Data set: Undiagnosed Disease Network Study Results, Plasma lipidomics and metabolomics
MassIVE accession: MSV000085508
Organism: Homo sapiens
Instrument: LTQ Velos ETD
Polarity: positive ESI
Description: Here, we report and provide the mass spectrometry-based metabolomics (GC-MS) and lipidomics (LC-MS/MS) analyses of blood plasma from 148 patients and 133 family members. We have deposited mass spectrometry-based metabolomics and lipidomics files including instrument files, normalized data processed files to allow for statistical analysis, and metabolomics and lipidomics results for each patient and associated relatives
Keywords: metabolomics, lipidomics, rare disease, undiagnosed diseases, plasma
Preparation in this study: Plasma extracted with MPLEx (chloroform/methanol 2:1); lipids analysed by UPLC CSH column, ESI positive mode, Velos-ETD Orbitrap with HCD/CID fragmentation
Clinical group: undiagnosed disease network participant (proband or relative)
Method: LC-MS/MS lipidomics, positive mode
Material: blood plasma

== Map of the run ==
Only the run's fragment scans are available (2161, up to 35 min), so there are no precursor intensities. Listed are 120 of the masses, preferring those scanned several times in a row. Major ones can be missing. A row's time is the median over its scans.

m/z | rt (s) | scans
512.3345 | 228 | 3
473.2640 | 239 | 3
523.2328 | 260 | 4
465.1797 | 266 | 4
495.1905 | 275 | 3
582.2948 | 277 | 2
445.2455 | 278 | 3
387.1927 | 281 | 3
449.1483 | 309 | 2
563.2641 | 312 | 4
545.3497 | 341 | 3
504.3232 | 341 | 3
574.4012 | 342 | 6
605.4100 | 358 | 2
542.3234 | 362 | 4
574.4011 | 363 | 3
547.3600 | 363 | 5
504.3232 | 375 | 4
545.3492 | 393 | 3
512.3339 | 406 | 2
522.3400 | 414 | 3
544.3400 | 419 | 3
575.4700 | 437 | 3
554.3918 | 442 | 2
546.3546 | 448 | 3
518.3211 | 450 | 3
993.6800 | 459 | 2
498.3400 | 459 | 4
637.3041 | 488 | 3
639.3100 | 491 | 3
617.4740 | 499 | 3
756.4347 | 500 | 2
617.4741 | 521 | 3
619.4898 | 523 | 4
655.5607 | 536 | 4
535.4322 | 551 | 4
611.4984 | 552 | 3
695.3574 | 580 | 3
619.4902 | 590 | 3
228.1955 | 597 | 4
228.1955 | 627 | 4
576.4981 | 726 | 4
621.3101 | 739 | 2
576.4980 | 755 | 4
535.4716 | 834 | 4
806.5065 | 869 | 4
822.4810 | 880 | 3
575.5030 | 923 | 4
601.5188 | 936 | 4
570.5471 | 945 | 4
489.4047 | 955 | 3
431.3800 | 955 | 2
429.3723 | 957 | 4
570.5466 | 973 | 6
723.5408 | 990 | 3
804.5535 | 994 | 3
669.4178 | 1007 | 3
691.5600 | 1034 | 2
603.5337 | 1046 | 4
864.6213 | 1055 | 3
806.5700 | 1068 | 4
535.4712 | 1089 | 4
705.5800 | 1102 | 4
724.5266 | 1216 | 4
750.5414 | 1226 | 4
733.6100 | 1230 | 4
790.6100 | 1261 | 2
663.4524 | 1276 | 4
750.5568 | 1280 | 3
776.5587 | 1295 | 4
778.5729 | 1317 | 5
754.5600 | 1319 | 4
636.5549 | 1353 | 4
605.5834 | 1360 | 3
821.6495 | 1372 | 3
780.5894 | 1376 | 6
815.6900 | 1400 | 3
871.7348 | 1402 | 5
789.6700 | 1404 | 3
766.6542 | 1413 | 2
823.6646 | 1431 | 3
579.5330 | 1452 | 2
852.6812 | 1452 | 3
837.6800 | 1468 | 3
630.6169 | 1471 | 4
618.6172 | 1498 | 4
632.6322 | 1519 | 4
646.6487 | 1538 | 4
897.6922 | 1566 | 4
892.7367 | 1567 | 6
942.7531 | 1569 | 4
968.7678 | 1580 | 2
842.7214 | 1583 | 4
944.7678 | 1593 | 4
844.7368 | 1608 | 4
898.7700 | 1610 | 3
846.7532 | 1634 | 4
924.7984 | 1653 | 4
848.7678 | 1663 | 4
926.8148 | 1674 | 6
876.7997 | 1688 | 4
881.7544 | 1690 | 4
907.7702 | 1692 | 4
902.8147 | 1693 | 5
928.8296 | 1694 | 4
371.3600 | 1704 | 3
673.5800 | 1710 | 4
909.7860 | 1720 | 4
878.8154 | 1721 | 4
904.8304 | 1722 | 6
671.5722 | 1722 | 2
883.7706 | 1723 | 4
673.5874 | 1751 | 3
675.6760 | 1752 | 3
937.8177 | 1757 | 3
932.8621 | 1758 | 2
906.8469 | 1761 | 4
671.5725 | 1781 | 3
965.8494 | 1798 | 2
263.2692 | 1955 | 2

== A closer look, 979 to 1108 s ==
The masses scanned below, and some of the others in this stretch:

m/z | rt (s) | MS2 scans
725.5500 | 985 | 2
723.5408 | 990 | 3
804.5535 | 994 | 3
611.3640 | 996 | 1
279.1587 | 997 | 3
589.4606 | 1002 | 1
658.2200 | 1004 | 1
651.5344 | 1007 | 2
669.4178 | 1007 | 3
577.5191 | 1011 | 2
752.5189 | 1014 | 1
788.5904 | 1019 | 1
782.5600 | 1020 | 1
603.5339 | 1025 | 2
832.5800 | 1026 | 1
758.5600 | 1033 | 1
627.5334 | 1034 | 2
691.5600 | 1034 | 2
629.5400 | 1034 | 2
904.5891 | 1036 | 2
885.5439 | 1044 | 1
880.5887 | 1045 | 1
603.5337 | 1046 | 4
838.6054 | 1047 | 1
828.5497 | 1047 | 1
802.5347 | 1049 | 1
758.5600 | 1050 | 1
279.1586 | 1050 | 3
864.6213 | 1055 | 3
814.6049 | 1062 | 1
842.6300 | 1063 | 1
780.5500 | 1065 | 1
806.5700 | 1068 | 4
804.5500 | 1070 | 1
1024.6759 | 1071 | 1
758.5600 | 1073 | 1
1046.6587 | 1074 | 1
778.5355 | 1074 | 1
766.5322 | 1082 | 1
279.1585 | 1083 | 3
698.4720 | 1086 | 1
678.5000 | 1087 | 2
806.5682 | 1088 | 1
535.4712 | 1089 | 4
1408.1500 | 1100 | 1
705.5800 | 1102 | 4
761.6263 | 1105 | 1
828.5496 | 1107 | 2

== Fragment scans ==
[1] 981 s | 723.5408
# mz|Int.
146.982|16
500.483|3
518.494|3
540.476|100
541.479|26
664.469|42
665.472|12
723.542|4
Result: A weak lead: SM 34:2;O2, C39H77N2O6P, [M+Na]+. Estimated probability 0.53.
Peaks:
723.542 = precursor
664.469 = C36H68NNaO6P+
146.982 = C2H5NaO4P+

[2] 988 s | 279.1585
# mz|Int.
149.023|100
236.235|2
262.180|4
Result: Ion C16H23O4+, likely [M+H]+ of C16H22O4; structure open. Estimated probability 0.77. Class: Benzene and substituted derivatives.
Chance of each structure for C16H22O4 [M+H]+:
Dibutyl phthalate, CCCCOC(=O)c1ccccc1C(=O)OCCCC 0.27
Diisobutyl phthalate, CC(C)COC(=O)c1ccccc1C(=O)OCC(C)C 0.09
Octyl hydrogen phthalate, CCCCCCCCOC(=O)c1ccccc1C(=O)O 0.07
something else 0.57
Peaks:
149.023 = C8H5O3+

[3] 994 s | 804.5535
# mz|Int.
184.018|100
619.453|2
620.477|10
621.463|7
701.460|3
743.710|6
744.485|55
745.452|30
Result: Tentative composition C46H79NO8P+. A better scan would help confirm this. Some main peaks are unassigned, so the spectrum may be mixed.

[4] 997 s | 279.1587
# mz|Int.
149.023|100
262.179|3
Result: Ion C16H23O4+, likely [M+H]+ of C16H22O4; structure open. Estimated probability 0.77. Class: Benzene and substituted derivatives.
Chance of each structure for C16H22O4 [M+H]+:
Dibutyl phthalate, CCCCOC(=O)c1ccccc1C(=O)OCCCC 0.31
Diisobutyl phthalate, CC(C)COC(=O)c1ccccc1C(=O)OCC(C)C 0.08
Octyl hydrogen phthalate, CCCCCCCCOC(=O)c1ccccc1C(=O)O 0.07
something else 0.54
Peaks:
149.023 = C8H5O3+

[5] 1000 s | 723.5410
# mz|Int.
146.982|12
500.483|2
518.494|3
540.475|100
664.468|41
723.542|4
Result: A weak lead: SM 34:2;O2, C39H77N2O6P, [M+Na]+. Estimated probability 0.55.
Peaks:
723.542 = precursor
664.468 = C36H68NNaO6P+
146.982 = C2H5NaO4P+

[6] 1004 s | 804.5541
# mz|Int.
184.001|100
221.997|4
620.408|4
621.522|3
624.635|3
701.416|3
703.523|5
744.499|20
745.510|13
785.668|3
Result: Ion C46H79NO8P+, likely [M+H]+ of C46H78NO8P; structure open. Estimated probability 0.82. Class: Glycerophospholipids. A better scan would help confirm this.
Peaks:
744.499 = C43H71NO7P+
184.001 = C3H7NO6P+

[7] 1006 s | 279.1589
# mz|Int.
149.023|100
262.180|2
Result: Ion C16H23O4+, likely [M+H]+ of C16H22O4; structure open. Estimated probability 0.90. Class: Benzene and substituted derivatives.
Chance of each structure for C16H22O4 [M+H]+:
Diisobutyl phthalate, CC(C)COC(=O)c1ccccc1C(=O)OCC(C)C 0.29
Dibutyl phthalate, CCCCOC(=O)c1ccccc1C(=O)OCCCC 0.08
Octyl hydrogen phthalate, CCCCCCCCOC(=O)c1ccccc1C(=O)O 0.06
something else 0.57
Peaks:
149.023 = C8H5O3+

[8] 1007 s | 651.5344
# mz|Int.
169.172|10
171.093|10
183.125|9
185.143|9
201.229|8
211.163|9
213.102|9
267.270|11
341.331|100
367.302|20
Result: Ion formula C43H71O4+; adduct and structure open. A better scan would help confirm this. Some main peaks are unassigned, so the spectrum may be mixed.

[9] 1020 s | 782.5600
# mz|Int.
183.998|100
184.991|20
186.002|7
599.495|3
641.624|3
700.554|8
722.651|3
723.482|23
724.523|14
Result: Tentative composition C44H79NO8P+. The selected precursor is its M+2 isotope peak.

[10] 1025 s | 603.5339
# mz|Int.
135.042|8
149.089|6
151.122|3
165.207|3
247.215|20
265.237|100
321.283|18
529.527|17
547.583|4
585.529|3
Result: Tentative composition C39H71O4+. A better scan would help confirm this. Some main peaks are unassigned, so the spectrum may be mixed.

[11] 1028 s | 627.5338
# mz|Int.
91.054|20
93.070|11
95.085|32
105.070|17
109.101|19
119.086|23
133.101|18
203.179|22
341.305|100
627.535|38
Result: Tentative composition C41H71O4+.
Peaks:
627.535 = precursor
341.305 = C21H41O3+
203.179 = C15H23+
133.101 = C10H13+
119.086 = C9H11+
109.101 = C8H13+
105.070 = C8H9+
95.085 = C7H11+
93.070 = C7H9+
91.054 = C7H7+

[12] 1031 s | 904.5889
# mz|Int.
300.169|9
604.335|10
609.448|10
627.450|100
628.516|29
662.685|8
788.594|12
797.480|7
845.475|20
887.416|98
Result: Tentative composition C47H87NO13P+. A better scan would help confirm this.

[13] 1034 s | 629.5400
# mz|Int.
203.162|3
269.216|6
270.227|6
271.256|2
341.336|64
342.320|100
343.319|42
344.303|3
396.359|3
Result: Tentative composition C41H71O4+. The selected precursor is its M+2 isotope peak.

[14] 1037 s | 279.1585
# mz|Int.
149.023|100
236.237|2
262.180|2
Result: Ion C16H23O4+, likely [M+H]+ of C16H22O4; structure open. Estimated probability 0.79.
Chance of each structure for C16H22O4 [M+H]+:
Dibutyl phthalate, CCCCOC(=O)c1ccccc1C(=O)OCCCC 0.27
Diisobutyl phthalate, CC(C)COC(=O)c1ccccc1C(=O)OCC(C)C 0.07
Octyl hydrogen phthalate, CCCCCCCCOC(=O)c1ccccc1C(=O)O 0.07
something else 0.59
Peaks:
149.023 = C8H5O3+

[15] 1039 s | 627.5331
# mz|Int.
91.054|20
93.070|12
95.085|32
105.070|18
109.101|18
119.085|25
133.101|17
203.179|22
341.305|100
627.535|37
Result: Tentative composition C41H71O4+.
Peaks:
627.535 = precursor
341.305 = C21H41O3+
203.179 = C15H23+
133.101 = C10H13+
119.085 = C9H11+
109.101 = C8H13+
105.070 = C8H9+
95.085 = C7H11+
93.070 = C7H9+
91.054 = C7H7+

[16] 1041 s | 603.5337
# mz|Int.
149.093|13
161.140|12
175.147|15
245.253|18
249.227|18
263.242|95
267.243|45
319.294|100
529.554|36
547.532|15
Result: Tentative composition C39H71O4+. Some main peaks are unassigned, so the spectrum may be mixed.

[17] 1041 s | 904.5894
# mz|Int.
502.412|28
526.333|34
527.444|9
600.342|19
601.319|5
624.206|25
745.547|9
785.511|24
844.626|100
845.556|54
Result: Tentative composition C47H87NO13P+.

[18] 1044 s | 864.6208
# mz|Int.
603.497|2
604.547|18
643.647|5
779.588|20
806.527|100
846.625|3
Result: Tentative composition C46H90NO11S+. A better scan would help confirm this. Some main peaks are unassigned, so the spectrum may be mixed.

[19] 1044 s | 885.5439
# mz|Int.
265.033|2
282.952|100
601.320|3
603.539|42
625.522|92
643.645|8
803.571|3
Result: Tentative composition C45H83NaO13P+. A better scan would help confirm this.

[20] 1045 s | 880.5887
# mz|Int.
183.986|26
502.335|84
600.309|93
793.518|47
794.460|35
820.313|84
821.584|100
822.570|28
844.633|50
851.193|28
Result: Tentative composition C45H87NO13P+.

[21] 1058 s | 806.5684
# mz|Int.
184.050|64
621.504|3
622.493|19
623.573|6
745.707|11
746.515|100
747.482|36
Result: Tentative composition C46H81NO8P+.

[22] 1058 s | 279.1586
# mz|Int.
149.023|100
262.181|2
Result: Ion C16H23O4+, likely [M+H]+ of C16H22O4; structure open. Estimated probability 0.88.
Chance of each structure for C16H22O4 [M+H]+:
Diisobutyl phthalate, CC(C)COC(=O)c1ccccc1C(=O)OCC(C)C 0.29
Dibutyl phthalate, CCCCOC(=O)c1ccccc1C(=O)OCCCC 0.07
Octyl hydrogen phthalate, CCCCCCCCOC(=O)c1ccccc1C(=O)O 0.05
something else 0.59
Peaks:
149.023 = C8H5O3+

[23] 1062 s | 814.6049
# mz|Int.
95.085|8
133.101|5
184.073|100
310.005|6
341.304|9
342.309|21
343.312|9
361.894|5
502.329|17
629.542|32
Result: By mass alone: 133.101 C10H13+, 95.085 C7H11+.

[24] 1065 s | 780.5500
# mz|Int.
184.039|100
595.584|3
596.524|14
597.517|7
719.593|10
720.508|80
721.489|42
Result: Ion C44H79NO8P+, likely [M+H]+ of C44H78NO8P; structure open. Estimated probability 0.79.
Peaks:
720.508 = C42H73O7P+•
596.524 = C36H70NO5+
184.039 = C11H6NO2+

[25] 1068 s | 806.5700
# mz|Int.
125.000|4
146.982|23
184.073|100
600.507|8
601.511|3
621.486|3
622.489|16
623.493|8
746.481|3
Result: Ion C46H81NO8P+, likely [M+H]+ of C46H80NO8P; structure open. Estimated probability 0.89. Class: Glycerophospholipids.
Peaks:
184.073 = C5H15NO4P+
125.000 = C2H6O4P+

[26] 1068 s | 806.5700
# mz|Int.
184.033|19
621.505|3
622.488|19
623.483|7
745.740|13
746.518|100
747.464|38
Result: Tentative composition C46H81NO8P+. A better scan would help confirm this.

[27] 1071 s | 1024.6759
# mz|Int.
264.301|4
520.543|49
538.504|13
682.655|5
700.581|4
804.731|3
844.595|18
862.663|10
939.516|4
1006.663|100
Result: Tentative composition C52H98NO18+. A better scan would help confirm this. Estimated probability 0.71.
Peaks:
1006.663 = C52H96NO17+
862.663 = C47H92NO12+
844.595 = C49H82NO10+

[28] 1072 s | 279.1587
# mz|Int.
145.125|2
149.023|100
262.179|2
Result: Ion C16H23O4+, likely [M+H]+ of C16H22O4; structure open. Estimated probability 0.70.
Chance of each structure for C16H22O4 [M+H]+:
Dibutyl phthalate, CCCCOC(=O)c1ccccc1C(=O)OCCCC 0.29
Diisobutyl phthalate, CC(C)COC(=O)c1ccccc1C(=O)OCC(C)C 0.09
Octyl hydrogen phthalate, CCCCCCCCOC(=O)c1ccccc1C(=O)O 0.06
something else 0.56
Peaks:
149.023 = C8H5O3+

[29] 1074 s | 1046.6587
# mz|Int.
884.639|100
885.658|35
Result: Ion C52H97NNaO18+, likely [M+Na]+ of C52H97NO18; structure open. A better scan would help confirm this. Estimated probability 0.77.
Chance of each structure for C52H97NO18 [M+Na]+:
CCCCCCCCCCCCCC=CC(O)C(COC1OC(CO)C(OC2OC(CO)C(OC3OC(CO)C(O)C(O)C3O)C(O)C2O)C(O)C1O)NC(=O)CCCCCCCCCCCCCCC 0.08
iGb3Cer d18:1/16:0, CCCCCCCCCCCCCC=CC(O)C(COC1OC(CO)C(OC2OC(CO)C(O)C(OC3OC(CO)C(O)C(O)C3O)C2O)C(O)C1O)NC(=O)CCCCCCCCCCCCCCC 0.05
something else 0.87

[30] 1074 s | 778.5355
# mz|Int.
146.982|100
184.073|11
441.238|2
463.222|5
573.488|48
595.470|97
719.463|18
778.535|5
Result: Tentative composition C42H78NNaO8P+. Estimated probability 0.51. Class: Glycerophospholipids.
Peaks:
778.535 = precursor
719.463 = C39H69NaO8P+
573.488 = C37H65O4+
463.222 = C23H37NaO6P+
146.982 = C2H5NaO4P+

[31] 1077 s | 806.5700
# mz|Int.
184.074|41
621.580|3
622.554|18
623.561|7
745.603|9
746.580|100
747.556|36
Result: Tentative composition C46H81NO8P+. A better scan would help confirm this.

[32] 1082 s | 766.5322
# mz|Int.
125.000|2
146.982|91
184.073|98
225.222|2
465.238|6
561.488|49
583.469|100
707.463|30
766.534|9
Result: Ion formula C41H78NNaO8P+; adduct and structure open. Estimated probability 0.99.
Peaks:
766.534 = precursor
707.463 = C38H69NaO8P+
561.488 = C36H65O4+
465.238 = C23H39NaO6P+
146.982 = C2H5NaO4P+

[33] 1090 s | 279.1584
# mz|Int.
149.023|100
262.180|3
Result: Ion C16H23O4+, likely [M+H]+ of C16H22O4; structure open. Estimated probability 0.77.
Chance of each structure for C16H22O4 [M+H]+:
Dibutyl phthalate, CCCCOC(=O)c1ccccc1C(=O)OCCCC 0.27
Diisobutyl phthalate, CC(C)COC(=O)c1ccccc1C(=O)OCC(C)C 0.07
Octyl hydrogen phthalate, CCCCCCCCOC(=O)c1ccccc1C(=O)O 0.07
something else 0.59
Peaks:
149.023 = C8H5O3+

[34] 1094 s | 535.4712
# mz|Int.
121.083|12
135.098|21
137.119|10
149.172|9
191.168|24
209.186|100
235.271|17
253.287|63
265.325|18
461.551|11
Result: Ion formula C34H63O4+; adduct and structure open. A better scan would help confirm this.

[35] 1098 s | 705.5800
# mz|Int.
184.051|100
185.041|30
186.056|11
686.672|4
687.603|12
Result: Tentative composition C40H82O7P+. A better scan would help confirm this.

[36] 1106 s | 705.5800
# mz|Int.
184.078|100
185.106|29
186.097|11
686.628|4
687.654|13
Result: Tentative composition C40H82O7P+. A better scan would help confirm this. Some main peaks are unassigned, so the spectrum may be mixed.

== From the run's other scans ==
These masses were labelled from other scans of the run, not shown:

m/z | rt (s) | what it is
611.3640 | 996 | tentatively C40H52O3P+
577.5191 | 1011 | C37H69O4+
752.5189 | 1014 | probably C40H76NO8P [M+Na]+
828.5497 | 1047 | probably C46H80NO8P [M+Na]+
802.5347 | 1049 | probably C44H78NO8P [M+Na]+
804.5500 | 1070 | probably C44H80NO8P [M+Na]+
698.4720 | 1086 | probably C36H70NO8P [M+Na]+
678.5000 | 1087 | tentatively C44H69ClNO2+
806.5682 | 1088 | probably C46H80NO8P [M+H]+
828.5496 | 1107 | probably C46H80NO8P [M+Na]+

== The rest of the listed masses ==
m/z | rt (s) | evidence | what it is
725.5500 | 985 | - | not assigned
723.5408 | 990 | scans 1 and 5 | tentatively SM 34:2;O2, C39H77N2O6P [M+Na]+
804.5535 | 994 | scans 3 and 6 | probably C46H78NO8P [M+H]+
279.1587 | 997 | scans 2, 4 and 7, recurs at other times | probably C16H22O4 [M+H]+ (perhaps background, or a peak's tail)
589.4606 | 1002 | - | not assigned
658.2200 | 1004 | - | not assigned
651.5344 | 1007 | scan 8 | probably C43H71O4+ (the spectrum may be mixed)
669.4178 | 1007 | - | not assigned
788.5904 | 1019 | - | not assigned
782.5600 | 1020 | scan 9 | perhaps an isotope peak of C44H79NO8P+
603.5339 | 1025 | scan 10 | tentatively C39H71O4+ (the spectrum may be mixed)
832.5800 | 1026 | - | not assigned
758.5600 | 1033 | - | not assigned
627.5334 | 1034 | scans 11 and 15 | tentatively C41H71O4+
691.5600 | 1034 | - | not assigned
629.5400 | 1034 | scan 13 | perhaps an isotope peak of C41H71O4+
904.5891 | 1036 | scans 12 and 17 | tentatively C47H87NO13P+
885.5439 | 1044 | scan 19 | tentatively C45H83NaO13P+
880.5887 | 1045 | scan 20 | tentatively C45H87NO13P+
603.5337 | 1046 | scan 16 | tentatively C39H71O4+ (the spectrum may be mixed)
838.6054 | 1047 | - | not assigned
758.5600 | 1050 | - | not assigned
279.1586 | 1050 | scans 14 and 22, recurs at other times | probably C16H22O4 [M+H]+ (perhaps background, or a peak's tail)
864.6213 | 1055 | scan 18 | tentatively C46H90NO11S+ (the spectrum may be mixed)
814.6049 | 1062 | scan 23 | not assigned
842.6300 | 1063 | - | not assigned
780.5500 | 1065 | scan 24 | probably C44H78NO8P [M+H]+
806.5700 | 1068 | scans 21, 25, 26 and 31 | probably C46H80NO8P [M+H]+
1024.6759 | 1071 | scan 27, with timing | probably [M+H]+ of the molecule that gives 1046.6587 (C52H97NO18)
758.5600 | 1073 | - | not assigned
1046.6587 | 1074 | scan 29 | probably C52H97NO18 [M+Na]+
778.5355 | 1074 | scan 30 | tentatively C42H78NNaO8P+
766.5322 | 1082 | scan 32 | C41H78NNaO8P+
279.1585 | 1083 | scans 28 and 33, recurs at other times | probably C16H22O4 [M+H]+ (perhaps background, or a peak's tail)
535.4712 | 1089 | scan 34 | probably C34H63O4+
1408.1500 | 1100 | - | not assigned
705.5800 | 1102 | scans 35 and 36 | tentatively C40H82O7P+
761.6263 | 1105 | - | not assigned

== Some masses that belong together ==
- At 1074 s, 2 masses probably come from one molecule, C52H97NO18: 1046.6587 [M+Na]+ and 1024.6759 [M+H]+.